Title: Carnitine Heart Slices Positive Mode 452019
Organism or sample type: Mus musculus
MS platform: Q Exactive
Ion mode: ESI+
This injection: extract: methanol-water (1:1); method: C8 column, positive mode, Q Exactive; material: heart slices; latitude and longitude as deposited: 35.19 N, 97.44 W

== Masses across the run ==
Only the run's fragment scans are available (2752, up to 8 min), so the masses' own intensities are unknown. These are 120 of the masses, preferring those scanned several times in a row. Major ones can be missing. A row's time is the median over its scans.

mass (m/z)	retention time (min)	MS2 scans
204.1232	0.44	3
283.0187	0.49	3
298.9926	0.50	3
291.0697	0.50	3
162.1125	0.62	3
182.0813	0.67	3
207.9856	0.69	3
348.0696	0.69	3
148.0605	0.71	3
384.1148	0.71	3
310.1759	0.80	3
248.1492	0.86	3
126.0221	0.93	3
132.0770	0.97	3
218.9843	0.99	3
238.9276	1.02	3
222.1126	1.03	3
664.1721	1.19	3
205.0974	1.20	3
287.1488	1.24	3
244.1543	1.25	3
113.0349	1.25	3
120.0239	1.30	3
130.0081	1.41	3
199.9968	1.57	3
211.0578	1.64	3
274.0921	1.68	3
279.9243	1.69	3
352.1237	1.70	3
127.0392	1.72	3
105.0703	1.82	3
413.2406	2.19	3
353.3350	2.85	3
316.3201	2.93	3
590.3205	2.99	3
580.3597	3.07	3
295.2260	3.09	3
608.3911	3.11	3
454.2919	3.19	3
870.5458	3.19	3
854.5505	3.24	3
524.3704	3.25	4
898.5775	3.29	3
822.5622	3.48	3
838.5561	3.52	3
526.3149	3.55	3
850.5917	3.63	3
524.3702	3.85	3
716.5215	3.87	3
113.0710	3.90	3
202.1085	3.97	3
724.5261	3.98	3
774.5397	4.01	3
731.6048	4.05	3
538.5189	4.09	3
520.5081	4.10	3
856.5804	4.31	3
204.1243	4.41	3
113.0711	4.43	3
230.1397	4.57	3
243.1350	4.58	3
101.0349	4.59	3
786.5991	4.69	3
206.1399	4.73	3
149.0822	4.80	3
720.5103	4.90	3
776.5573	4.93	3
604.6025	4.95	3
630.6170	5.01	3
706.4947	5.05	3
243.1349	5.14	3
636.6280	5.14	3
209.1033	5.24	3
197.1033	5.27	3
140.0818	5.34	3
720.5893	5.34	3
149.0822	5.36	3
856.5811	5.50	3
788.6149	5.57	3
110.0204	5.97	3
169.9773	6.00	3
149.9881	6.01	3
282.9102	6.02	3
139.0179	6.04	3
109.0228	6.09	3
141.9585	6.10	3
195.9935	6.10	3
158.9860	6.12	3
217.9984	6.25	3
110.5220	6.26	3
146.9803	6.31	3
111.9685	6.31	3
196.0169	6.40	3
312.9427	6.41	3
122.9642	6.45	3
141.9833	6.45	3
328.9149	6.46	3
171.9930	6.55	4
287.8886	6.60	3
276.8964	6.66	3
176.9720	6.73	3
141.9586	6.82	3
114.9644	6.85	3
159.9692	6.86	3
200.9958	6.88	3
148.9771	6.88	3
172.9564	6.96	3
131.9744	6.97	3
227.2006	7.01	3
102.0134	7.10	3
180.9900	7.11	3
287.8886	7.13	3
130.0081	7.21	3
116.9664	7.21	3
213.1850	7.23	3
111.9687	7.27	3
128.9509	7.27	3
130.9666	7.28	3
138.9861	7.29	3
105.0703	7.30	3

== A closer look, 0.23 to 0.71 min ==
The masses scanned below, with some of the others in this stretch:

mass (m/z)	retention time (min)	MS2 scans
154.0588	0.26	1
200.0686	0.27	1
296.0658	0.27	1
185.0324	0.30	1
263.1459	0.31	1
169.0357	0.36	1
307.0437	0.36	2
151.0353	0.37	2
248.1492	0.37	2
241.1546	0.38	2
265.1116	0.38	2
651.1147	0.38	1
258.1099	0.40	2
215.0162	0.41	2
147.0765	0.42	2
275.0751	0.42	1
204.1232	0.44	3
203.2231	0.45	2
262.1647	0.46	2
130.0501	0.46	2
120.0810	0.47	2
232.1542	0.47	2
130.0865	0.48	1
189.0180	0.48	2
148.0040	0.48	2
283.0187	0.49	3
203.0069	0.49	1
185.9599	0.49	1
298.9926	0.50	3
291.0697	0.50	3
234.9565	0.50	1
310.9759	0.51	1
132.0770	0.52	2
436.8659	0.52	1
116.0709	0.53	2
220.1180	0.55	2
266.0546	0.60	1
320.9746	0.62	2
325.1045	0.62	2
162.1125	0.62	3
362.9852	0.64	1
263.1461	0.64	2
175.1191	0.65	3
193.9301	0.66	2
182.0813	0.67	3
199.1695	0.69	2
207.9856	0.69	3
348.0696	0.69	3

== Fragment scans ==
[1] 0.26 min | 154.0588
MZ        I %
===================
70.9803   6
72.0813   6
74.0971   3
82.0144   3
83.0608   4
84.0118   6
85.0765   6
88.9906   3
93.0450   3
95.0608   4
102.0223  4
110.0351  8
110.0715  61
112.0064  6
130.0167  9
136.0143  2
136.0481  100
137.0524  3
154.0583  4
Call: Tentatively Creatine, CN(CC(=O)O)C(=N)N (C4H9N3O2, [M+Na]+). This ion alone may not settle the call.
Annotated peaks: 154.0583 = C4H9N3NaO2+ (precursor); 136.0481 = C4H7N3NaO+ loss of H2O; 85.0765 = C4H9N2+ loss of NNaO2; 83.0608 = C4H7N2+ loss of H2NNaO2

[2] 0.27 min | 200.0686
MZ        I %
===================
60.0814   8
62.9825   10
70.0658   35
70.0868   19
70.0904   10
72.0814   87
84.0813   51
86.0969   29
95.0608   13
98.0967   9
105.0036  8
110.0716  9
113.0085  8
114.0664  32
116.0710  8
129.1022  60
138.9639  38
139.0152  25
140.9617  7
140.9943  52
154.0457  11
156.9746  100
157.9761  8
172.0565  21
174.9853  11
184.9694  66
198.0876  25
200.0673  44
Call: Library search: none. No formula scored well. Fragments with one fitting formula: 116.0710 C5H10NO2+, 114.0664 C4H8N3O+, 110.0716 C5H8N3+, 95.0608 C5H7N2+, 86.0969 C5H12N+, 72.0814 C4H10N+, 70.0658 C4H8N+, 60.0814 C3H10N+. Commonly read as 86.0969 (leucine or isoleucine immonium), 70.0658 (proline immonium), though other structures fit.

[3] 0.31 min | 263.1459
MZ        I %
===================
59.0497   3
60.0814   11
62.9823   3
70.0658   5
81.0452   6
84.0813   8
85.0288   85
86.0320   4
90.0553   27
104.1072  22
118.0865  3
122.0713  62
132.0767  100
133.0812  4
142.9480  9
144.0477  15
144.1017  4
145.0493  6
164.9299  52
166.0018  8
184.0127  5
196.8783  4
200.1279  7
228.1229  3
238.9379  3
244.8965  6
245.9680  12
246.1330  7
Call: Appears at about the same time as scan 1, and together they fit one molecule, C4H9N3O2, as [M+Na]+ there and [2M+H]+ here. Tentatively Creatine, CN(CC(=O)O)C(=N)N (C4H9N3O2, [2M+H]+). This ion alone may not settle the call.
Annotated peaks: 132.0767 = C4H10N3O2+; 122.0713 = C6H8N3+; 104.1072 = C5H14NO+; 90.0553 = C3H8NO2+; 85.0288 = C4H5O2+; 84.0813 = C5H10N+; 81.0452 = C4H5N2+; 70.0658 = C4H8N+; 60.0814 = C3H10N+

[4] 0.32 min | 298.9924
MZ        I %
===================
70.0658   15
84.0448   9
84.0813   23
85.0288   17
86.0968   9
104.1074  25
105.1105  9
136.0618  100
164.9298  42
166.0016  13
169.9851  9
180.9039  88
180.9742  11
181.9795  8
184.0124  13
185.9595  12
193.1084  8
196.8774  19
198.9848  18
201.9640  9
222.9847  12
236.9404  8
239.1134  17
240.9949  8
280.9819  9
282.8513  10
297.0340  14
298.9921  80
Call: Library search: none. No formula scored well. Fragments with one fitting formula: 86.0968 C5H12N+, 85.0288 C4H5O2+, 84.0813 C5H10N+, 84.0448 C4H6NO+, 70.0658 C4H8N+. Commonly read as 84.0813 (lysine or pipecolate immonium), though other structures fit.

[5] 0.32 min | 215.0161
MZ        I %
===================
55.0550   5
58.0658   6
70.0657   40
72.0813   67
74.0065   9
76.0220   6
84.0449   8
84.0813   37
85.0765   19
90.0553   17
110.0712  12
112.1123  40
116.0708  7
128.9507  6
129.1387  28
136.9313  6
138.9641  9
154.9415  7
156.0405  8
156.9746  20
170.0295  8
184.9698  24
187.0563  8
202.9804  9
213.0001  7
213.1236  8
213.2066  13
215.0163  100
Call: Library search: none. No formula scored well.

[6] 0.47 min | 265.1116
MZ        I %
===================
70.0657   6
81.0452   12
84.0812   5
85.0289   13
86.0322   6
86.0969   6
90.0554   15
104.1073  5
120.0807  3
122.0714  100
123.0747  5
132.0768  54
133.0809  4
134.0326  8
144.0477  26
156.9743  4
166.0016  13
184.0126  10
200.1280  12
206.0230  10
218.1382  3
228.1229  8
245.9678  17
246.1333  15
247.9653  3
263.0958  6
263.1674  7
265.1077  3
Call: Ion formula C12H17N4OS+; adduct and structure open.

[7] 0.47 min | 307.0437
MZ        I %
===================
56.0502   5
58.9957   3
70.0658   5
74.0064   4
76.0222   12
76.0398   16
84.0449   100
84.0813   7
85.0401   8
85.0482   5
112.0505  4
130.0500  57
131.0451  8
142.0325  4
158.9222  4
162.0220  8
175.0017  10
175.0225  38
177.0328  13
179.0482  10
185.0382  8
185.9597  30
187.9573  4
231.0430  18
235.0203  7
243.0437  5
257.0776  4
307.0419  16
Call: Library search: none. Candidate ion formulas, none certain: C8H12N4O7P+, score 0.17. Fragments with one fitting formula: 130.0500 C5H8NO3+, 85.0401 C3H5N2O+, 84.0813 C5H10N+, 84.0449 C4H6NO+, 76.0398 C2H6NO2+, 56.0502 C3H6N+. Commonly read as 84.0449 (glutamate or glutamine fragment), though other structures fit.

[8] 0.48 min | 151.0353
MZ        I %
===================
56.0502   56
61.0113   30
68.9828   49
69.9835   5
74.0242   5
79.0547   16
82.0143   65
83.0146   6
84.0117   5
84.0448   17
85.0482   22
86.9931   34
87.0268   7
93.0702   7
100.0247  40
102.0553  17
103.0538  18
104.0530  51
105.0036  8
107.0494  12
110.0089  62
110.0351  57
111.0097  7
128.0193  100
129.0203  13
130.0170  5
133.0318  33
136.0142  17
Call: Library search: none. No formula scored well. Fragments with one fitting formula: 84.0448 C4H6NO+, 79.0547 C6H7+. Commonly read as 84.0448 (glutamate or glutamine fragment), though other structures fit.

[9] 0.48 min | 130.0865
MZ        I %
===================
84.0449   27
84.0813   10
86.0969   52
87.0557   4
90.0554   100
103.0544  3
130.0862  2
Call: C6H12NO2+; most likely C6H11NO2 as [M+H]+. No structure assigned. Class: Carboxylic acids and derivatives.
Annotated peaks: 130.0862 = C6H12NO2+ (precursor); 90.0554 = C3H8NO2+ loss of C3H4; 86.0969 = C5H12N+ loss of CO2; 84.0813 = C5H10N+ loss of CH2O2; 84.0449 = C4H6NO+ loss of C2H6O
Structure candidates for C6H11NO2 [M+H]+, most likely first: 2-(prop-1-en-2-ylamino)propanoic acid, C=C(C)NC(C)C(=O)O, p=0.17; something else, p=0.83

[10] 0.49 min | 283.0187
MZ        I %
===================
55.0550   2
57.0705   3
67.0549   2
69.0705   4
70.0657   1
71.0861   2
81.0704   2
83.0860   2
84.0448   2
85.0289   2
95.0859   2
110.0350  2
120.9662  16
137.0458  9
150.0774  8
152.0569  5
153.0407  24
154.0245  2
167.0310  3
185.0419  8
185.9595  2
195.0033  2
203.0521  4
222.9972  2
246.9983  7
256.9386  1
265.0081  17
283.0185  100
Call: C6H13NaO9P+; most likely C6H13O9P as [M+Na]+. No structure assigned.
Annotated peaks: 283.0185 = C6H13NaO9P+ (precursor); 265.0081 = C6H11NaO8P+ loss of H2O; 195.0033 = C3H9NaO6P+ loss of C3H4O3; 185.0419 = C6H10NaO5+ loss of H3PO4; 153.0407 = C4H9O6+; 137.0458 = C4H9O5+; 85.0289 = C4H5O2+; 69.0705 = C5H9+; 67.0549 = C5H7+; 57.0705 = C4H9+; 55.0550 = C4H7+

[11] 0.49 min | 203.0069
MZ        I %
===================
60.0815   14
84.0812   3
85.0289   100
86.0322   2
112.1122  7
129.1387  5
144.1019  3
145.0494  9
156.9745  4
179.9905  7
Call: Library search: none. No formula scored well.

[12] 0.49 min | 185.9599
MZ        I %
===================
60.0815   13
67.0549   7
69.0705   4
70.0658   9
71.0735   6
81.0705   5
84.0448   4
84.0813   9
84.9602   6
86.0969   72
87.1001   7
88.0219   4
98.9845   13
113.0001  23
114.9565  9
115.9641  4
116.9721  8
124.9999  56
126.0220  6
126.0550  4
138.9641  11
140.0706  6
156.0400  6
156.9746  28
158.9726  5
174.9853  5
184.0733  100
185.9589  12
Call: Likely inorganic or metal-containing ion. This scan alone may not settle the call.

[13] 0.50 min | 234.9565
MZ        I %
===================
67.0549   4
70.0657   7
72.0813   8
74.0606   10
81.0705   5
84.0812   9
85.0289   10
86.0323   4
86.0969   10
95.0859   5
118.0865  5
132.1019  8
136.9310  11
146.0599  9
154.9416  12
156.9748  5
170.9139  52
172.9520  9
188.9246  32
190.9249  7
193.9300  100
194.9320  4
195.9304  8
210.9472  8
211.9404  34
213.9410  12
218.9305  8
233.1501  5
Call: Likely inorganic or metal-containing ion.

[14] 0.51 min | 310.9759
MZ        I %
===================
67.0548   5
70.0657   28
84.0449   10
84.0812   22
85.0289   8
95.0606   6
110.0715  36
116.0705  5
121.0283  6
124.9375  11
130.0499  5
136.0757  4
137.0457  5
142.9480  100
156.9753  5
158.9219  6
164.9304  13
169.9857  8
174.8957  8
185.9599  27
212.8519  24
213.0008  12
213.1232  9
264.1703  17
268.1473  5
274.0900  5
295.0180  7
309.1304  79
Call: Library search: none. No formula scored well. Precursor loses H3PO4 to 213.0008. Fragments with one fitting formula: 110.0715 C5H8N3+, 95.0606 C5H7N2+, 85.0289 C4H5O2+, 84.0812 C5H10N+, 84.0449 C4H6NO+, 70.0657 C4H8N+, 67.0548 C5H7+. Commonly read as 110.0715 (histidine immonium), 84.0812 (lysine or pipecolate immonium), 70.0657 (proline immonium), though other structures fit.

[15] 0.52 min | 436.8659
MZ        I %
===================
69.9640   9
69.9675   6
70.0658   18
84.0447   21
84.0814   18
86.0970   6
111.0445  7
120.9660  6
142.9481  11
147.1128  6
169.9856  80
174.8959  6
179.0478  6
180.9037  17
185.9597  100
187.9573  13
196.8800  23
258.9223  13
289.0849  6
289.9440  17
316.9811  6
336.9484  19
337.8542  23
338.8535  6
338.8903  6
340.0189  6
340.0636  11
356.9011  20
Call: Likely inorganic or metal-containing ion.

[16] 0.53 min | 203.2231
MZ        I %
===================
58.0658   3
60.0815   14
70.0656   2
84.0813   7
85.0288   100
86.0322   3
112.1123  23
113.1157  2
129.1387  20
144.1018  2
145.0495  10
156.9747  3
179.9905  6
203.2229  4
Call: Ion formula C10H27N4+; adduct and structure open. Some main peaks are unassigned, so the spectrum may be mixed.

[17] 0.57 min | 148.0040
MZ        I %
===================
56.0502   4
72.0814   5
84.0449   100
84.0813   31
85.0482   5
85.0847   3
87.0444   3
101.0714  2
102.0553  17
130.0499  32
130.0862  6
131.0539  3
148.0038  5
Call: Best ion formula, uncertain: C2H7NNaO3S+. The call may need more than this one scan. Some main peaks are unassigned, so the spectrum may be mixed.

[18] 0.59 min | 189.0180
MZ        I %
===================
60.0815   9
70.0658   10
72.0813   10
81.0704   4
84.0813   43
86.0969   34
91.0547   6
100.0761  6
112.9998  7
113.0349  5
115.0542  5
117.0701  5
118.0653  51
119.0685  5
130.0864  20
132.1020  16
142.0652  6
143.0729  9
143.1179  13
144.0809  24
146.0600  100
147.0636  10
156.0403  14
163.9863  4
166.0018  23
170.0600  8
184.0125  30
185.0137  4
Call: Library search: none. No formula scored well. Fragments with one fitting formula: 113.0349 C4H5N2O2+.

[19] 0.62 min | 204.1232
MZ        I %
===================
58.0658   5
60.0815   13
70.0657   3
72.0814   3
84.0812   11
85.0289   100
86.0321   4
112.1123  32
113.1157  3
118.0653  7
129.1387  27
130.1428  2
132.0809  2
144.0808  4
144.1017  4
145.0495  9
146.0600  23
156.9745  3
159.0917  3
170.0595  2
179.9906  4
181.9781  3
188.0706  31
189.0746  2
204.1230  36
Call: Best ion formula, uncertain: C9H18NO4+.
Annotated peaks: 204.1230 = C9H18NO4+ (precursor); 145.0495 = C6H9O4+ loss of C3H9N; 118.0653 = C8H8N+; 112.1123 = C7H14N+ loss of C2H4O4; 85.0289 = C4H5O2+; 84.0812 = C5H10N+; 60.0815 = C3H10N+; 58.0658 = C3H8N+

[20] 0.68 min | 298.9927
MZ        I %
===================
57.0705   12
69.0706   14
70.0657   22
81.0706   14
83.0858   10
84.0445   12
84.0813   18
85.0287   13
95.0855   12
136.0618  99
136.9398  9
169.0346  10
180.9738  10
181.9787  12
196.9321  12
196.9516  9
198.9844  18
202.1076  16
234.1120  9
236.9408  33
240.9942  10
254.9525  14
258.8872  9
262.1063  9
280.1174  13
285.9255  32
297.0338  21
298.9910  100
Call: Appears at about the same time as scan 10, and together they fit one molecule, C6H13O9P, as [M+Na]+ there and [M+K]+ here. Going by this scan only: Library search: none. No formula scored well. Fragments with one fitting formula: 95.0855 C7H11+, 85.0287 C4H5O2+, 84.0813 C5H10N+, 84.0445 C4H6NO+, 83.0858 C6H11+, 81.0706 C6H9+, 70.0657 C4H8N+, 69.0706 C5H9+, 57.0705 C4H9+. Commonly read as 84.0813 (lysine or pipecolate immonium), 70.0657 (proline immonium), though other structures fit.

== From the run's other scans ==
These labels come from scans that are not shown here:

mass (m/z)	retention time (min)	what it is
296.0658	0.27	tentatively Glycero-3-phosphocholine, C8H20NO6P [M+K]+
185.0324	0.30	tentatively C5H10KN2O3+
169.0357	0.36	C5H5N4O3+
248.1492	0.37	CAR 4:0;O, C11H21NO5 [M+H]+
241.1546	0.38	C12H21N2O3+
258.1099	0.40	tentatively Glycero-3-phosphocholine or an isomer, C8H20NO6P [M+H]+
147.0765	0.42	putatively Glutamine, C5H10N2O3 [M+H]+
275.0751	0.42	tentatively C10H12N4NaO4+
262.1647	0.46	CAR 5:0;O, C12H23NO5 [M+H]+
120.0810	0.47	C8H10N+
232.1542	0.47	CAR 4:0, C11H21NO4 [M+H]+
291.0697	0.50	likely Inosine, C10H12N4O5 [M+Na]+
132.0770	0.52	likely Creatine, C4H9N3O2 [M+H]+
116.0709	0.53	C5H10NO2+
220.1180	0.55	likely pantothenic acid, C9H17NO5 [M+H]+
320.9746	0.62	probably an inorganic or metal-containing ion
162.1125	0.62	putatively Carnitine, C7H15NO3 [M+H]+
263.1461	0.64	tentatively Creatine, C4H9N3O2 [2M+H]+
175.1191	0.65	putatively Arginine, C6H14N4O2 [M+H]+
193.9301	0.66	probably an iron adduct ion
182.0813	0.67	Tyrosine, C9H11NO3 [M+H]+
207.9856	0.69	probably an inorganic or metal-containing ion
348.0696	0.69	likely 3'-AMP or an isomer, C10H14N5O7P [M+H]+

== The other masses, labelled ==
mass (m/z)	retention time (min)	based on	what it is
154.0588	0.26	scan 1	tentatively Creatine, C4H9N3O2 [M+Na]+
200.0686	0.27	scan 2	not assigned
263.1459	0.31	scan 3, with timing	probably [2M+H]+ of the molecule that gives 154.0588 (tentatively Creatine)
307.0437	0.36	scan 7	not assigned
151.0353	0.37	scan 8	not assigned
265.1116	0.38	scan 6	probably C12H17N4OS+
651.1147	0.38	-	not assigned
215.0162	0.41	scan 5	not assigned
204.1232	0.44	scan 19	tentatively C9H18NO4+
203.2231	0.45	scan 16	probably C10H27N4+ (the spectrum may be mixed)
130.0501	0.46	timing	probably [M+H-NH3]+ of the molecule that gives 147.0765 (putatively Glutamine)
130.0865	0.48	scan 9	probably C6H11NO2 [M+H]+
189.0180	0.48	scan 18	not assigned
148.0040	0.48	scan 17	tentatively C2H7NNaO3S+ (the spectrum may be mixed)
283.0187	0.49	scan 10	probably C6H13O9P [M+Na]+
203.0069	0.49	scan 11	not assigned
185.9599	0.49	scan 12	probably an inorganic or metal-containing ion
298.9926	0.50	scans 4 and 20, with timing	probably [M+K]+ of the molecule that gives 283.0187 (C6H13O9P)
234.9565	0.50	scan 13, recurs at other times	probably an inorganic or metal-containing ion (perhaps background, or a peak's tail)
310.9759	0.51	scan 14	not assigned
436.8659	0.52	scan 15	probably an inorganic or metal-containing ion
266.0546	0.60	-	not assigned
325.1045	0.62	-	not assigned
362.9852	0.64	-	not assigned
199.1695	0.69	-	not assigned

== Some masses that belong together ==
- At 0.26 min, 2 masses probably come from one molecule, tentatively Creatine (C4H9N3O2): 154.0588 [M+Na]+ and 263.1459 [2M+H]+.
- At 0.42 min, 2 masses probably come from one molecule, putatively Glutamine (C5H10N2O3): 147.0765 [M+H]+ and 130.0501 [M+H-NH3]+.
- At 0.49 min, 2 masses probably come from one molecule, C6H13O9P: 283.0187 [M+Na]+ and 298.9926 [M+K]+.